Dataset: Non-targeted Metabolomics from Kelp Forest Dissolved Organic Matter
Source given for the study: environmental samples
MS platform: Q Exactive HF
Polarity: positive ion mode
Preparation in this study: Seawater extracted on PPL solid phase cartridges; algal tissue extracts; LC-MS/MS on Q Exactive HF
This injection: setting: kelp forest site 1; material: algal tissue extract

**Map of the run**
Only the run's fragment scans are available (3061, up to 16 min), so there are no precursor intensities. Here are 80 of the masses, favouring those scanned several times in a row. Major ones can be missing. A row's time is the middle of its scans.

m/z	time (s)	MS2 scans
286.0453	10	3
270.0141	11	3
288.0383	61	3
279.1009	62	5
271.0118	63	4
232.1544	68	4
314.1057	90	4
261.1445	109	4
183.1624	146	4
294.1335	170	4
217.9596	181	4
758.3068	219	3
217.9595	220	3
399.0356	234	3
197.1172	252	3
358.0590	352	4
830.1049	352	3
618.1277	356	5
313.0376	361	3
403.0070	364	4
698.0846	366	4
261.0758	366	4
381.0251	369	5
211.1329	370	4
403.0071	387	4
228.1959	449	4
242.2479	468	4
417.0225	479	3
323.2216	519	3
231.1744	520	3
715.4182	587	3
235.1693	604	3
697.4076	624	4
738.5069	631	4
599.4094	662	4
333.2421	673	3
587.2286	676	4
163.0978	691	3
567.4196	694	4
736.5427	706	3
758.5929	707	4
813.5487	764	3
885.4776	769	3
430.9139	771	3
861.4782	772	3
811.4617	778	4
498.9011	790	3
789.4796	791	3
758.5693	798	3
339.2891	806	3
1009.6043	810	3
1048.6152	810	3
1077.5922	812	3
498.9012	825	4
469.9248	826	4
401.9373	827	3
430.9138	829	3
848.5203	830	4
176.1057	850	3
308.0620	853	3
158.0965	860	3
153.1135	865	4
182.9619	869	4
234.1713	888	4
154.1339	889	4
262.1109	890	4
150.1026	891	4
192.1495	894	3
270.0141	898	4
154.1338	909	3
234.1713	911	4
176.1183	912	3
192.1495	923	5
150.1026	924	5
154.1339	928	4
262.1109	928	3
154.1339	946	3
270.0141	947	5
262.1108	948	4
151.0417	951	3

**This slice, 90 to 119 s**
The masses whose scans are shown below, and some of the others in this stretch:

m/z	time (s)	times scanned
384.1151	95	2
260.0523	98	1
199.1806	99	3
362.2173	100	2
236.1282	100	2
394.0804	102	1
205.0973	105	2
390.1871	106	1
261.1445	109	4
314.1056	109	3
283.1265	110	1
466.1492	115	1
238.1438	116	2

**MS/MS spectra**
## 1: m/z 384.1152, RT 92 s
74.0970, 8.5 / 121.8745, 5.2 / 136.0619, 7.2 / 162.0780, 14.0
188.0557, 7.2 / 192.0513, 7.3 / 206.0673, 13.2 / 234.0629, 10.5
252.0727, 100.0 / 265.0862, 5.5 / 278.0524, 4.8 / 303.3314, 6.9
S-N6-succinyladenosine, C14H17N5O8, [M+H]+, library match (level 2). SMILES O=C(O)CC(Nc1ncnc2c1ncn2C1OC(CO)C(O)C1O)C(=O)O. Belongs to Purine nucleosides.
Assigned peaks:
  m/z 136.0619 C5H6N5+ protonated adenine
  m/z 162.0780 C7H8N5+
  m/z 188.0557 C7H10NO5+ (loss of C7H8N4O3)
  m/z 234.0629 C9H8N5O3+ (loss of C5H10O5)

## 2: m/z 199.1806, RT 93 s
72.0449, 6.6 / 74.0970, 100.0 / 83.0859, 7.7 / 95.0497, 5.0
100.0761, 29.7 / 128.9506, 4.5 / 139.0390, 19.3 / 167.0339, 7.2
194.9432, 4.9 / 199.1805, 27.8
Ion C11H23N2O+, likely [M+H]+ of C11H22N2O; structure open. Confidence 0.92.
Assigned peaks:
  m/z 72.0449 C3H6NO+ (loss of C8H17N)
  m/z 74.0970 C4H12N+ (loss of C7H11NO)
  m/z 83.0859 C6H11+ (loss of C5H12N2O)
  m/z 95.0497 C6H7O+
  m/z 100.0761 C5H10NO+ (loss of C6H13N)
  m/z 199.1805 precursor
Ranked candidates for C11H22N2O [M+H]+:
  20% 3-cyclohexyl-1,1-diethylurea, CCN(CC)C(=O)NC1CCCCC1
  80% none of these

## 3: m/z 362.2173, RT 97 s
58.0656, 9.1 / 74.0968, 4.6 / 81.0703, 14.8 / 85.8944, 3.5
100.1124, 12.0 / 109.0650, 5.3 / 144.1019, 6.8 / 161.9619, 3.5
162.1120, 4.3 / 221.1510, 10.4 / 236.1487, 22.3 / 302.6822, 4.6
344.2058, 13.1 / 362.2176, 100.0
Fragments with one fitting formula: 144.1019 C7H14NO2+, 109.0650 C7H9O+, 100.1124 C6H14N+, 81.0703 C6H9+, 74.0968 C4H12N+, 58.0656 C3H8N+.

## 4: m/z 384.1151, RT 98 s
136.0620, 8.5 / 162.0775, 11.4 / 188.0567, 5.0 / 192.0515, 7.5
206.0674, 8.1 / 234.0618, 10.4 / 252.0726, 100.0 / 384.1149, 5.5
Putatively S-N6-succinyladenosine (C14H17N5O8, [M+H]+): O=C(O)CC(Nc1ncnc2c1ncn2C1OC(CO)C(O)C1O)C(=O)O. (Nucleosides, nucleotides, and analogues > Purine nucleosides).
Assigned peaks:
  m/z 136.0620 C5H6N5+ protonated adenine
  m/z 234.0618 C8H12NO7+ (loss of C6H6N4O)
  m/z 384.1149 precursor

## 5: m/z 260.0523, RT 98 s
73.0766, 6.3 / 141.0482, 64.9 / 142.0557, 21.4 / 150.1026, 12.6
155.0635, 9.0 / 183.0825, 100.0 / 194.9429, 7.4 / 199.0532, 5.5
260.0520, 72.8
Formula candidates: C9H14N3O2S2+ 0.60. The first would be C9H13N3O2S2 as [M+H]+. Assuming C9H14N3O2S2+: fragments: 199.0532 C8H11N2O2S+, 155.0635 C7H11N2S+, 150.1026 C8H12N3+, 141.0482 C6H9N2S+, 73.0766 C3H9N2+.

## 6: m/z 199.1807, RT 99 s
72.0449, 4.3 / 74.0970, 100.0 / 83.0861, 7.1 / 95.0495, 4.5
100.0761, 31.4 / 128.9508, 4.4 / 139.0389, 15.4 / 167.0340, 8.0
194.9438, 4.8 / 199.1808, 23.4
Ion C11H23N2O+, likely [M+H]+ of C11H22N2O; structure open. Confidence 0.93. Likely class: Organic carbonic acids and derivatives.
Assigned peaks:
  m/z 72.0449 C3H6NO+ (loss of C8H17N)
  m/z 74.0970 C4H12N+ (loss of C7H11NO)
  m/z 83.0861 C6H11+ (loss of C5H12N2O)
  m/z 95.0495 C6H7O+
  m/z 100.0761 C5H10NO+ (loss of C6H13N)
  m/z 199.1808 precursor
Ranked candidates for C11H22N2O [M+H]+:
  20% 3-cyclohexyl-1,1-diethylurea, CCN(CC)C(=O)NC1CCCCC1
  80% none of these

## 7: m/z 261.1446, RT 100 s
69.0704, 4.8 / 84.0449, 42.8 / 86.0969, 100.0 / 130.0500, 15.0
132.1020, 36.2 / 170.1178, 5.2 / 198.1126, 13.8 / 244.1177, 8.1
Neutral formula C11H20N2O5 ([M+H]+); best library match gamma-Glutamylleucine, SMILES CC(C)CC(NC(=O)CCC(N)C(=O)O)C(=O)O. Isomers are not excluded.
Assigned peaks:
  m/z 84.0449 C4H6NO+ (loss of C7H15NO4)
  m/z 86.0969 C5H12N+ (loss of C6H9NO5)
  m/z 130.0500 C5H8NO3+ (loss of C6H13NO2)
  m/z 132.1020 C6H14NO2+ (loss of C5H7NO3)
  m/z 170.1178 C9H16NO2+ (loss of C2H5NO3)
  m/z 198.1126 C10H16NO3+ (loss of CH5NO2)
  m/z 244.1177 C11H18NO5+ (loss of NH3)

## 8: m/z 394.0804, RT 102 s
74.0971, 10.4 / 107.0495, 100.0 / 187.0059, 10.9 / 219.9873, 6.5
Fragments with one fitting formula: 107.0495 C7H7O+, 74.0971 C4H12N+.

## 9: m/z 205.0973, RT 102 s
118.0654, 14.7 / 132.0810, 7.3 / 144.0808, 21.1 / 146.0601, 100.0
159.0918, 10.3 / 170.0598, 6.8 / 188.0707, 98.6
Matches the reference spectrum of Tryptophan. Formula C11H12N2O2, ion [M+H]+, structure NC(Cc1c[nH]c2ccccc12)C(=O)O. Alternative with the same formula: O=C(O)CNCc1c[nH]c2ccccc12.
Assigned peaks:
  m/z 118.0654 C8H8N+ (loss of C3H5NO2)
  m/z 132.0810 C9H10N+ (loss of C2H3NO2)
  m/z 144.0808 C10H10N+ (loss of CH3NO2)
  m/z 146.0601 C9H8NO+ (loss of C2H5NO)
  m/z 159.0918 C10H11N2+ (loss of CH2O2)
  m/z 170.0598 C11H8NO+ (loss of H2O + NH3)
  m/z 188.0707 C11H10NO2+ (loss of NH3)

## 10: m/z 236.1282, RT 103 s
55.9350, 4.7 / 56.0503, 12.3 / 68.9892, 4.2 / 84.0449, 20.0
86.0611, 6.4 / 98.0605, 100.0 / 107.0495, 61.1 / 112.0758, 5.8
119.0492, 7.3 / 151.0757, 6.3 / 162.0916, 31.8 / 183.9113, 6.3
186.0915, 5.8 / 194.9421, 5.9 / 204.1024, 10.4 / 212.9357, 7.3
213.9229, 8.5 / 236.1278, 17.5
Ion formula probably C13H18NO3+. Confidence 0.89.
Assigned peaks:
  m/z 56.0503 C3H6N+ (loss of C10H12O3)
  m/z 84.0449 C4H6NO+ (loss of C9H12O2)
  m/z 86.0611 C4H8NO+ (loss of C9H10O2)
  m/z 98.0605 C5H8NO+ (loss of C8H10O2)
  m/z 107.0495 C7H7O+ (loss of C6H11NO2)
  m/z 112.0758 C6H10NO+ (loss of C7H8O2)
  m/z 119.0492 C8H7O+ (loss of C5H11NO2)
  m/z 151.0757 C9H11O2+ (loss of C4H7NO)
  m/z 162.0916 C10H12NO+ (loss of C3H6O2)
  m/z 186.0915 C12H12NO+
  m/z 204.1024 C12H14NO2+ (loss of CH4O)
  m/z 236.1278 precursor

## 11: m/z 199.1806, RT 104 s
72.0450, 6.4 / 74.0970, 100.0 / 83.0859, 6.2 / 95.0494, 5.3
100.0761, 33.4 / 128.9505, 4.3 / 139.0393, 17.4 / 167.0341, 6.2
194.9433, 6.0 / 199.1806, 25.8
Ion C11H23N2O+, likely [M+H]+ of C11H22N2O; structure open. Confidence 0.94. Likely class: Organic carbonic acids and derivatives.
Assigned peaks:
  m/z 72.0450 C3H6NO+ (loss of C8H17N)
  m/z 74.0970 C4H12N+ (loss of C7H11NO)
  m/z 83.0859 C6H11+ (loss of C5H12N2O)
  m/z 95.0494 C6H7O+
  m/z 100.0761 C5H10NO+ (loss of C6H13N)
  m/z 199.1806 precursor
Ranked candidates for C11H22N2O [M+H]+:
  20% 3-cyclohexyl-1,1-diethylurea, CCN(CC)C(=O)NC1CCCCC1
  80% none of these

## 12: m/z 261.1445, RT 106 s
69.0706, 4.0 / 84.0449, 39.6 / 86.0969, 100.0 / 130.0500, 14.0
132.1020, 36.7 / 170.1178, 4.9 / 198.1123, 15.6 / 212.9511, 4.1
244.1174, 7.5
Neutral formula C11H20N2O5 ([M+H]+); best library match gamma-Glutamylleucine, SMILES CC(C)CC(NC(=O)CCC(N)C(=O)O)C(=O)O. Regioisomers cannot be ruled out by MS2.
Assigned peaks:
  m/z 84.0449 C4H6NO+ (loss of C7H15NO4)
  m/z 86.0969 C5H12N+ (loss of C6H9NO5)
  m/z 130.0500 C5H8NO3+ (loss of C6H13NO2)
  m/z 132.1020 C6H14NO2+ (loss of C5H7NO3)
  m/z 170.1178 C9H16NO2+ (loss of C2H5NO3)
  m/z 198.1123 C10H16NO3+ (loss of CH5NO2)

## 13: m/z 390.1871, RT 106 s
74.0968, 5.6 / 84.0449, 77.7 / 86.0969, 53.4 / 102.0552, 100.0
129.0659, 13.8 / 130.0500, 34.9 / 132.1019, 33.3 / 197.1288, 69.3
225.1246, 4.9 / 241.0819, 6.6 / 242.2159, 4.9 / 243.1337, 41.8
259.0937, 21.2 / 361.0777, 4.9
Ion C16H28N3O8+, likely [M+H]+ of C16H27N3O8; structure open. Confidence 0.97.
Assigned peaks:
  m/z 74.0968 C4H12N+
  m/z 84.0449 C4H6NO+
  m/z 86.0969 C5H12N+
  m/z 102.0552 C4H8NO2+
  m/z 129.0659 C5H9N2O2+
  m/z 130.0500 C5H8NO3+
  m/z 132.1019 C6H14NO2+
  m/z 197.1288 C10H17N2O2+ (loss of C6H11NO6)
  m/z 225.1246 C11H17N2O3+ (loss of C5H11NO5)
  m/z 241.0819 C10H13N2O5+ (loss of C6H15NO3)
  m/z 243.1337 C11H19N2O4+ (loss of C5H9NO4)
  m/z 259.0937 C10H15N2O6+ (loss of C6H13NO2)

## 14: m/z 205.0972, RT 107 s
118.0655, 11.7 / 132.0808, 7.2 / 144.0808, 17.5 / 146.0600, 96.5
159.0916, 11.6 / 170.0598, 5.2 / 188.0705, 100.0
Putatively Tryptophan (C11H12N2O2, [M+H]+): c12ccccc1[nH]cc2CC(N)C(=O)O Could also be O=C(O)CNCc1c[nH]c2ccccc12. (Organoheterocyclic compounds / Indoles and derivatives).
Assigned peaks:
  m/z 118.0655 C8H8N+ (loss of C3H5NO2)
  m/z 132.0808 C9H10N+ (loss of C2H3NO2)
  m/z 144.0808 C10H10N+ (loss of CH3NO2)
  m/z 146.0600 C9H8NO+ (loss of C2H5NO)
  m/z 159.0916 C10H11N2+ (loss of CH2O2)
  m/z 170.0598 C11H8NO+ (loss of H2O + NH3)
  m/z 188.0705 C11H10NO2+ (loss of NH3)

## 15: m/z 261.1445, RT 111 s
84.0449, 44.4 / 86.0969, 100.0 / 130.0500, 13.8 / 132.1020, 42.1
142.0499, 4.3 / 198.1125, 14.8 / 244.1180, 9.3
Neutral formula C11H20N2O5 ([M+H]+); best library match gamma-Glutamylleucine, SMILES CC(C)CC(NC(=O)CCC(N)C(=O)O)C(=O)O. Isomers are not excluded.
Assigned peaks:
  m/z 84.0449 C4H6NO+ (loss of C7H15NO4)
  m/z 86.0969 C5H12N+ (loss of C6H9NO5)
  m/z 130.0500 C5H8NO3+ (loss of C6H13NO2)
  m/z 132.1020 C6H14NO2+ (loss of C5H7NO3)
  m/z 142.0499 C6H8NO3+ (loss of C5H13NO2)
  m/z 198.1125 C10H16NO3+ (loss of CH5NO2)
  m/z 244.1180 C11H18NO5+ (loss of NH3)

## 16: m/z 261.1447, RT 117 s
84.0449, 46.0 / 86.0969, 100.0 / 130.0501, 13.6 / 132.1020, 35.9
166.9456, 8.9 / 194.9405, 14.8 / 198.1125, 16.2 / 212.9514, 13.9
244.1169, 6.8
Neutral formula C11H20N2O5 ([M+H]+); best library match gamma-Glutamylleucine, SMILES CC(C)CC(NC(=O)CCC(N)C(=O)O)C(=O)O. Stereochemistry is not determined.
Assigned peaks:
  m/z 84.0449 C4H6NO+ (loss of C7H15NO4)
  m/z 86.0969 C5H12N+ (loss of C6H9NO5)
  m/z 130.0501 C5H8NO3+ (loss of C6H13NO2)
  m/z 132.1020 C6H14NO2+ (loss of C5H7NO3)
  m/z 198.1125 C10H16NO3+ (loss of CH5NO2)

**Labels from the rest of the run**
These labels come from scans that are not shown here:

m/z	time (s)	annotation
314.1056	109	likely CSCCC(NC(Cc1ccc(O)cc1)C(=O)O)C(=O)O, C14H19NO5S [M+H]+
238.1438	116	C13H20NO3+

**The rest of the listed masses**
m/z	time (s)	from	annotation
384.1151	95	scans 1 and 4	putatively S-N6-succinyladenosine, C14H17N5O8 [M+H]+
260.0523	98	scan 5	unlabelled
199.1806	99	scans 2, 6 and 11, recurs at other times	probably C11H22N2O [M+H]+ (perhaps background, or a peak's tail)
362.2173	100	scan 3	unlabelled
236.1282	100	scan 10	tentatively C13H18NO3+
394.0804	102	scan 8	unlabelled
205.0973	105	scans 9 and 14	putatively Tryptophan or an isomer, C11H12N2O2 [M+H]+
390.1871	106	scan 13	probably C16H27N3O8 [M+H]+
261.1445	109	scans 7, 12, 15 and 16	putatively gamma-Glutamylleucine or an isomer, C11H20N2O5 [M+H]+
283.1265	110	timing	probably [M+Na]+ of the molecule that gives 261.1445 (putatively gamma-Glutamylleucine or an isomer)
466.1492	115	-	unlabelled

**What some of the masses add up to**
- At 109 s, 2 masses probably come from one molecule, putatively gamma-Glutamylleucine or an isomer (C11H20N2O5): 261.1445 [M+H]+ and 283.1265 [M+Na]+.